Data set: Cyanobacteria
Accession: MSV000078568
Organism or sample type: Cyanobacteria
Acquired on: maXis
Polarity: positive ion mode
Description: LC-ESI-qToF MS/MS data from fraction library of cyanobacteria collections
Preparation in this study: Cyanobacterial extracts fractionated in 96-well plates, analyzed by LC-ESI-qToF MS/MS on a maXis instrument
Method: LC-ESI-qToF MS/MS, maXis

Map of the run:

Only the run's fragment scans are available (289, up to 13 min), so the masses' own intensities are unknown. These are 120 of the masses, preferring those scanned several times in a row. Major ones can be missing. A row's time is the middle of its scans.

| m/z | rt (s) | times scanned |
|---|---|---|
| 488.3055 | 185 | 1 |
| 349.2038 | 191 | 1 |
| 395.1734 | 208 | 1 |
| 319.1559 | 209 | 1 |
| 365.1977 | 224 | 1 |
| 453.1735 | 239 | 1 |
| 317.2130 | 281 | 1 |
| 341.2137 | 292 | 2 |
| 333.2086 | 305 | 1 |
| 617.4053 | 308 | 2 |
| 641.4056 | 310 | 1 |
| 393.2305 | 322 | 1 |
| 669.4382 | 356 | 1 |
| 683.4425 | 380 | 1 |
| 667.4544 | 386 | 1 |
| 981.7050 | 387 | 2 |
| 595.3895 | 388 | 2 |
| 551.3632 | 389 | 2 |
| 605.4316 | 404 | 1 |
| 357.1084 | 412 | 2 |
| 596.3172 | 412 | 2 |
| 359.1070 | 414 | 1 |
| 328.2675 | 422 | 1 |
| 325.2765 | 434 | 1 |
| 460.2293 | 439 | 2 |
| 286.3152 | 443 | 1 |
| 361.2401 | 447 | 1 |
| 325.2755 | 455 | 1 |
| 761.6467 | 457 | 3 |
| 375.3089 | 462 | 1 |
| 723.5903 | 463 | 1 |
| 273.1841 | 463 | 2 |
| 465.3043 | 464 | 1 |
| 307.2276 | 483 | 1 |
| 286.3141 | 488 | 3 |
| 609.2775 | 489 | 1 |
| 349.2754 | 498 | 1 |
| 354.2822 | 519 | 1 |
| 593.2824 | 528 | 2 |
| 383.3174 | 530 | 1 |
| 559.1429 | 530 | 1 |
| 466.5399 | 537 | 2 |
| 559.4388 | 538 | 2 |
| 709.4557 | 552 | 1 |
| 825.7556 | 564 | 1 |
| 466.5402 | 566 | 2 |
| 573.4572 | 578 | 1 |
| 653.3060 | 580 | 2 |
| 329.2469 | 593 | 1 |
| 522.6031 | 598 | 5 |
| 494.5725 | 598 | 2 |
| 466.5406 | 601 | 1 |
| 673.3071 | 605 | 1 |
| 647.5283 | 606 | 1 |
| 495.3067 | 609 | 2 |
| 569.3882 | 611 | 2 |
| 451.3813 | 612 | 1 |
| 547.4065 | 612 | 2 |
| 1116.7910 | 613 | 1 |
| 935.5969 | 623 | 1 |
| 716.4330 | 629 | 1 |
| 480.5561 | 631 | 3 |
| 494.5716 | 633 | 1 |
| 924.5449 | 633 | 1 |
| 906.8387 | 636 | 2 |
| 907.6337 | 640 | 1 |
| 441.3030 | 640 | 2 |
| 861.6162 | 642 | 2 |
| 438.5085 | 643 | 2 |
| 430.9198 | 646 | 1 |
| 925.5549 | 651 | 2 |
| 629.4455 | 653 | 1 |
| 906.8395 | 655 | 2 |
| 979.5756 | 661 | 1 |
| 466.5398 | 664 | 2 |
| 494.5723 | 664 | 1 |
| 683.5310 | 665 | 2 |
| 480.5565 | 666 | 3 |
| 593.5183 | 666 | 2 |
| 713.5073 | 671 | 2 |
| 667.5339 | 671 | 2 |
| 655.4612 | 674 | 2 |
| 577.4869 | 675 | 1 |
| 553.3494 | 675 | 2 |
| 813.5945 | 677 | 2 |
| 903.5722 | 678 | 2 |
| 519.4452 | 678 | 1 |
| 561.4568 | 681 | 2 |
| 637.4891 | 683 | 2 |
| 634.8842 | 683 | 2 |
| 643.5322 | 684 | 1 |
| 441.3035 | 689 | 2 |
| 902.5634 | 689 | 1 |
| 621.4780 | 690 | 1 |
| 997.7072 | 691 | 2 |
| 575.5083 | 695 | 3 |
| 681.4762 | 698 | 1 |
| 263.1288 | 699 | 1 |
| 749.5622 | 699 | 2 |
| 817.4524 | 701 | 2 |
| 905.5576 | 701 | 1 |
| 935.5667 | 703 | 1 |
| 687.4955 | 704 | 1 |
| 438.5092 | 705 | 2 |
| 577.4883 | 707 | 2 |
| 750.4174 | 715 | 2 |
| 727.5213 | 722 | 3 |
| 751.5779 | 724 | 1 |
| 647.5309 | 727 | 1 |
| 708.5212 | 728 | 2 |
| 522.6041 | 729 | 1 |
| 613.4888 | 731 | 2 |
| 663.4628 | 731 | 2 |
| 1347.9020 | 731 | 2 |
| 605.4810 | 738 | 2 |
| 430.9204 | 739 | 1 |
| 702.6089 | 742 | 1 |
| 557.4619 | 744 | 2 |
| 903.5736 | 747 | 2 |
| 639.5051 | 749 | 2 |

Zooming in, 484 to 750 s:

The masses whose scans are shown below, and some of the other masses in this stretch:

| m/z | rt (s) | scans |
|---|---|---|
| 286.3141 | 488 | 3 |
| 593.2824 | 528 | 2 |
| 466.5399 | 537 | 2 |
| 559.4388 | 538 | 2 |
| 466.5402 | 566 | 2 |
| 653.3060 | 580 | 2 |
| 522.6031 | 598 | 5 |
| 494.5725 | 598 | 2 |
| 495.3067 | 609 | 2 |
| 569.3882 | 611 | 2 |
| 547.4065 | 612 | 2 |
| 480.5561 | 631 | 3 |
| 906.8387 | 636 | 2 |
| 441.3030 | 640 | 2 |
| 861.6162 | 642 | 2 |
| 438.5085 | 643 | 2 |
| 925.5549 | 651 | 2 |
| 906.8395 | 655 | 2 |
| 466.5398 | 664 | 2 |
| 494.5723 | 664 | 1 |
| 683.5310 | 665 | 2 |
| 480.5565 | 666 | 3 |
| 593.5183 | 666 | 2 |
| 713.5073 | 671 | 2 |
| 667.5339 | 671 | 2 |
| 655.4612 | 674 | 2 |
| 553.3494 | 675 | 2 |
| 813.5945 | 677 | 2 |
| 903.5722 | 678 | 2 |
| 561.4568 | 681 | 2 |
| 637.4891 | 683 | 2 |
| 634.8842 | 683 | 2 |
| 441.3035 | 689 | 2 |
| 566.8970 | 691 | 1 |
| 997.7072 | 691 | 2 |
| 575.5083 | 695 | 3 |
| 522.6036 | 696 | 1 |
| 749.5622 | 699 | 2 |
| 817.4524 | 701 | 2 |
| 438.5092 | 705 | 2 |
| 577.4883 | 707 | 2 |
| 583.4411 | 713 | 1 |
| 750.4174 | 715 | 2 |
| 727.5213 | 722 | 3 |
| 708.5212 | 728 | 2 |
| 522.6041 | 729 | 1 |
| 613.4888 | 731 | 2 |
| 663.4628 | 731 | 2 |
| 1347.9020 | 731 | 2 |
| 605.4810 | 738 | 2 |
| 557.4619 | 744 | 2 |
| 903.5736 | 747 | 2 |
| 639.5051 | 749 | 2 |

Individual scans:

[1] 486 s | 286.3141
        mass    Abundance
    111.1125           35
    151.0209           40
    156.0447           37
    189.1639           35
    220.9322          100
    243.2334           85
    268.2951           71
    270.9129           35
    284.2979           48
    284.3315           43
Tentative composition C18H40NO+. This scan alone may not settle the call.

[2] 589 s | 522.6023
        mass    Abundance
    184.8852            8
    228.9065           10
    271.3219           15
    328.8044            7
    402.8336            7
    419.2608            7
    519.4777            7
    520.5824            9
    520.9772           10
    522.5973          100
Tentative composition C36H76N+. This scan alone may not settle the call.

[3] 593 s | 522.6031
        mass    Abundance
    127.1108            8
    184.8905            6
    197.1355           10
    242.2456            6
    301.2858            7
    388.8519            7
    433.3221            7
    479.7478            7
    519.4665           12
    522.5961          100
Tentative composition C36H76N+. This scan alone may not settle the call.

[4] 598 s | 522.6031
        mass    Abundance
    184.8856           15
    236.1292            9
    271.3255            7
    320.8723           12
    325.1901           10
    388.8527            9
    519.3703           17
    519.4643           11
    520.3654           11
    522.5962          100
Tentative composition C36H76N+. This scan alone may not settle the call.

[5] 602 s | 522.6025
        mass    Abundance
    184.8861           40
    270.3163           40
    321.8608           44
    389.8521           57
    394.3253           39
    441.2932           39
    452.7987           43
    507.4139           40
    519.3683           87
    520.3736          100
Tentative composition C36H76N+. This scan alone may not settle the call.

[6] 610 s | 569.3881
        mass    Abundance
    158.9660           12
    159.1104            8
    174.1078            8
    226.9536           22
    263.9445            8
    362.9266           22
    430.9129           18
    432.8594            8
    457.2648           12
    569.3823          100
Tentative composition C33H54NaO6+. This ion alone may not settle the call.

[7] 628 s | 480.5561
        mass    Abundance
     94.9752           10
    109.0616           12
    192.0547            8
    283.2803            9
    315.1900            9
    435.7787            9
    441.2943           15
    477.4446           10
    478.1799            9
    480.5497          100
Tentative composition C33H70N+. This scan alone may not settle the call.

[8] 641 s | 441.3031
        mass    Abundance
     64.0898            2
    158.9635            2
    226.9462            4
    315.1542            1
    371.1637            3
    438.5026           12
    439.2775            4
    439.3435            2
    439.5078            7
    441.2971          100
Tentative composition C26H42NaO4+. This scan alone may not settle the call.

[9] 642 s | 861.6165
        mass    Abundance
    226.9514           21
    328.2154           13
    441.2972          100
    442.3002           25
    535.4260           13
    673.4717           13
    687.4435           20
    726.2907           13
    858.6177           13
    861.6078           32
Tentative composition C52H84NaO8+. The selected precursor is its M+2 isotope peak. (p = 0.86)

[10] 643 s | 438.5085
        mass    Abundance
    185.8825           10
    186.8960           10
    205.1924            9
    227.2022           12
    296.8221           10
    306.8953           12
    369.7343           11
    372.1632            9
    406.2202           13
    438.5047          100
Tentative composition C30H64N+. This scan alone may not settle the call.

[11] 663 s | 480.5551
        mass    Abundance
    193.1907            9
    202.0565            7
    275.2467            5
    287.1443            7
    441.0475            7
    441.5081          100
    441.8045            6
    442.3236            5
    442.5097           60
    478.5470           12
Tentative composition C33H70N+. This scan alone may not settle the call. Much of the strong signal is not assigned to this ion.

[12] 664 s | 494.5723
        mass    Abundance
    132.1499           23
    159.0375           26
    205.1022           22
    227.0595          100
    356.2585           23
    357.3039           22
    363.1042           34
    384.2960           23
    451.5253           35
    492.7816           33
Tentative composition C34H72N+. This scan alone may not settle the call.

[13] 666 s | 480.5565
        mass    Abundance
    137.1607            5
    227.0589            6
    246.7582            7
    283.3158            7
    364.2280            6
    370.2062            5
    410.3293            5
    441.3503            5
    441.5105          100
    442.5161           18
Tentative composition C33H70N+. This scan alone may not settle the call. Much of the strong signal is not assigned to this ion.

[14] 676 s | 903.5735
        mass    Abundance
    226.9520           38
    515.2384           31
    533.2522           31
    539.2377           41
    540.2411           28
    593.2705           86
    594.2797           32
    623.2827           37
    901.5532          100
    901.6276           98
Ion C55H75N4O7+, likely [M+H]+ of C55H74N4O7; structure open. (p = 0.74). Likely class: Tetrapyrroles and derivatives. This scan alone may not settle the call.
Candidates for C55H74N4O7 [M+H]+, with the chance of each:
C=Cc1c(C)c2cc3nc(c4c5nc(cc6[nH]c(cc1[nH]2)c(C)c6CC)C(C)=C5C(=O)OC4(O)C(=O)OC)C(CCC(=O)OCC=C(C)CCCC(C)CCCC(C)CCCC(C)C)C3C: 9%
CCC1=C(C)C2=NC1=CC1=C(C)C3=C(O)C(O)(C(=O)OC)C(=C4NC(=CC5=NC(=C2)C(C(C)=O)=C5C)C(C)C4CCC(=O)OCC=C(C)CCCC(C)CCCC(C)CCCC(C)C)C3=N1: 3%
not listed: 88%
Peak formulas, by exact mass:
539.2377 C34H35O6+
540.2411 C33H34NO6+
594.2797 C37H40NO6+
623.2827 C36H39N4O6+

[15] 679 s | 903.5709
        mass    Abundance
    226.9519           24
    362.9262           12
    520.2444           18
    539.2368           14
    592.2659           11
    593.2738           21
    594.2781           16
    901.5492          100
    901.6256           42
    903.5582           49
Tentative composition C55H75N4O7+. This scan alone may not settle the call.

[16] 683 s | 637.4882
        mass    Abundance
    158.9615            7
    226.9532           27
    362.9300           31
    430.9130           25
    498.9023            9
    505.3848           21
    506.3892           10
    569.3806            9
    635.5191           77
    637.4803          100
Tentative composition C39H66NaO5+. This ion alone may not settle the call. Much of the strong signal is not assigned to this ion.

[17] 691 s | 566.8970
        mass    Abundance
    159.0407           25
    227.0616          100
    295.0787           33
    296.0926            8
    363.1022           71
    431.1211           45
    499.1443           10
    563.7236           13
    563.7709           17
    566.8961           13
Likely inorganic or metal-containing ion. This scan alone may not settle the call. (p = 0.78)

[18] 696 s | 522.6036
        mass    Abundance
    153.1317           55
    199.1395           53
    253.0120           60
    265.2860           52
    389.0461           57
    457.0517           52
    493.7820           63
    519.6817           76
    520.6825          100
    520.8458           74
Tentative composition C36H76N+. This scan alone may not settle the call.

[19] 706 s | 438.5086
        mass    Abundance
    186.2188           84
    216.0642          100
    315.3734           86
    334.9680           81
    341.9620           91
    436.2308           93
Tentative composition C30H64N+. This scan alone may not settle the call.

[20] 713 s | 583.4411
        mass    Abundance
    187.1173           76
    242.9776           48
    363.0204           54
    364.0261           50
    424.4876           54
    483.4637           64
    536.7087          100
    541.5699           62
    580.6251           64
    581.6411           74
Tentative composition C30H63O10+.

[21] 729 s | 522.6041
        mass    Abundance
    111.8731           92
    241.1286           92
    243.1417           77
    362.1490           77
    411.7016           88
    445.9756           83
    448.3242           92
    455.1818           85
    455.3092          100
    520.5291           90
Likely inorganic or metal-containing ion. This scan alone may not settle the call. (p = 0.75)

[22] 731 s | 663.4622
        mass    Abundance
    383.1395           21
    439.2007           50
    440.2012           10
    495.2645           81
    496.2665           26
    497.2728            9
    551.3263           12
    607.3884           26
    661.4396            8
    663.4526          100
Tentative composition C42H64O4P+. This scan alone may not settle the call. (p = 0.74).
Candidates for C42H63O4P [M+H]+, with the chance of each:
Tris(2,4-di-tert-butylphenyl)phosphate, CC(C)(C)c1ccc(OP(=O)(Oc2ccc(C(C)(C)C)cc2C(C)(C)C)Oc2ccc(C(C)(C)C)cc2C(C)(C)C)c(C(C)(C)C)c1: 12%
not listed: 88%
Peak formulas, by exact mass:
383.1395 C22H24O4P+
439.2007 C26H32O4P+
495.2645 C30H40O4P+ loss of C12H24
551.3263 C34H48O4P+ loss of C8H16
607.3884 C38H56O4P+ loss of C4H8
663.4526 C42H64O4P+ (precursor)

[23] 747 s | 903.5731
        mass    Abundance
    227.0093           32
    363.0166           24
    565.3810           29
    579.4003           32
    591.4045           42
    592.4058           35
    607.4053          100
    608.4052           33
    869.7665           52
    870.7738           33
Ion C55H75N4O7+, likely [M+H]+ of C55H74N4O7; structure open. This scan alone may not settle the call. (p = 0.71).
Candidates for C55H74N4O7 [M+H]+, with the chance of each:
C=Cc1c(C)c2cc3nc(c4c5nc(cc6[nH]c(cc1[nH]2)c(C)c6CC)C(C)=C5C(=O)OC4(O)C(=O)OC)C(CCC(=O)OCC=C(C)CCCC(C)CCCC(C)CCCC(C)C)C3C: 8%
CCC1=C(C)C2=NC1=CC1=C(C)C3=C(O)C(O)(C(=O)OC)C(=C4NC(=CC5=NC(=C2)C(C(C)=O)=C5C)C(C)C4CCC(=O)OCC=C(C)CCCC(C)CCCC(C)CCCC(C)C)C3=N1: 3%
not listed: 89%

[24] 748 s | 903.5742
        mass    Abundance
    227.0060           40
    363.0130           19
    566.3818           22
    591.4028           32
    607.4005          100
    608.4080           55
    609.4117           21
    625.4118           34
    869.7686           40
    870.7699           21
Ion C55H75N4O7+, likely [M+H]+ of C55H74N4O7; structure open. (p = 0.72). Likely class: Tetrapyrroles and derivatives. This scan alone may not settle the call.
Candidates for C55H74N4O7 [M+H]+, with the chance of each:
C=Cc1c(C)c2cc3nc(c4c5nc(cc6[nH]c(cc1[nH]2)c(C)c6CC)C(C)=C5C(=O)OC4(O)C(=O)OC)C(CCC(=O)OCC=C(C)CCCC(C)CCCC(C)CCCC(C)C)C3C: 9%
CCC1=C(C)C2=NC1=CC1=C(C)C3=C(O)C(O)(C(=O)OC)C(=C4NC(=CC5=NC(=C2)C(C(C)=O)=C5C)C(C)C4CCC(=O)OCC=C(C)CCCC(C)CCCC(C)CCCC(C)C)C3=N1: 3%
not listed: 88%

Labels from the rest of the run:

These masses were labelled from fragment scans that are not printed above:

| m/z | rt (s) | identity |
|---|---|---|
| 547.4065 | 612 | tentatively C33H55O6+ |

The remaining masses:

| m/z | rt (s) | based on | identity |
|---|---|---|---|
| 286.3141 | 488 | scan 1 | tentatively C18H40NO+ |
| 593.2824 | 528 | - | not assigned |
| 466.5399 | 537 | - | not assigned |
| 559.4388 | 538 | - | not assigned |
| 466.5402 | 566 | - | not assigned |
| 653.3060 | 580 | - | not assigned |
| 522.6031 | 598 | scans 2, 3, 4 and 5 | tentatively C36H76N+ |
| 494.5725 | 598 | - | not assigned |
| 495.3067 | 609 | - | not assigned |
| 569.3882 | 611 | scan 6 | tentatively C33H54NaO6+ |
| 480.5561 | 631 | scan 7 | tentatively C33H70N+ |
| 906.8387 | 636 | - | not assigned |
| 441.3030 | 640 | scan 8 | tentatively C26H42NaO4+ |
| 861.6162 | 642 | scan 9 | perhaps an isotope peak of C52H84NaO8+ |
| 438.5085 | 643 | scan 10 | tentatively C30H64N+ |
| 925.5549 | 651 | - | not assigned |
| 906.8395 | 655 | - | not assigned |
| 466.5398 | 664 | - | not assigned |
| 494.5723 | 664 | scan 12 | tentatively C34H72N+ |
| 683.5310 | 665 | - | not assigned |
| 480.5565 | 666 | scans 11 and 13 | tentatively C33H70N+ (the spectrum may be mixed) |
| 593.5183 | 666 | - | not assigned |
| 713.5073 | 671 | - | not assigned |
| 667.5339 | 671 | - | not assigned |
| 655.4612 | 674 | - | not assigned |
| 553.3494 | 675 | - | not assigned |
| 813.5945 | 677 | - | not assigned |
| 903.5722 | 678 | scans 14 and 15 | probably C55H74N4O7 [M+H]+ |
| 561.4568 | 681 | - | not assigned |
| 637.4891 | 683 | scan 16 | tentatively C39H66NaO5+ (the spectrum may be mixed) |
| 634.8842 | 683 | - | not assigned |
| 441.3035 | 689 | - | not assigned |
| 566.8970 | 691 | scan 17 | probably an inorganic or metal-containing ion |
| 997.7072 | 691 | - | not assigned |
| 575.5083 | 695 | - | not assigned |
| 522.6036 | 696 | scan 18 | tentatively C36H76N+ |
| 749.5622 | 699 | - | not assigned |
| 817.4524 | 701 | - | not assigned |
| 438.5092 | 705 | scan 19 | tentatively C30H64N+ |
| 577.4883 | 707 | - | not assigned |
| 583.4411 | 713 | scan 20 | tentatively C30H63O10+ |
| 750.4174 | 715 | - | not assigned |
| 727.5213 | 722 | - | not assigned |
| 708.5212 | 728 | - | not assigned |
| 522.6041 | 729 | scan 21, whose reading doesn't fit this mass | not assigned |
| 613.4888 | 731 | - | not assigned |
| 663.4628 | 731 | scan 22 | tentatively C42H64O4P+ |
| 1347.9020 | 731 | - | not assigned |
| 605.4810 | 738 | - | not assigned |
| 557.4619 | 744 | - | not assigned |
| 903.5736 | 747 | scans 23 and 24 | probably C55H74N4O7 [M+H]+ |
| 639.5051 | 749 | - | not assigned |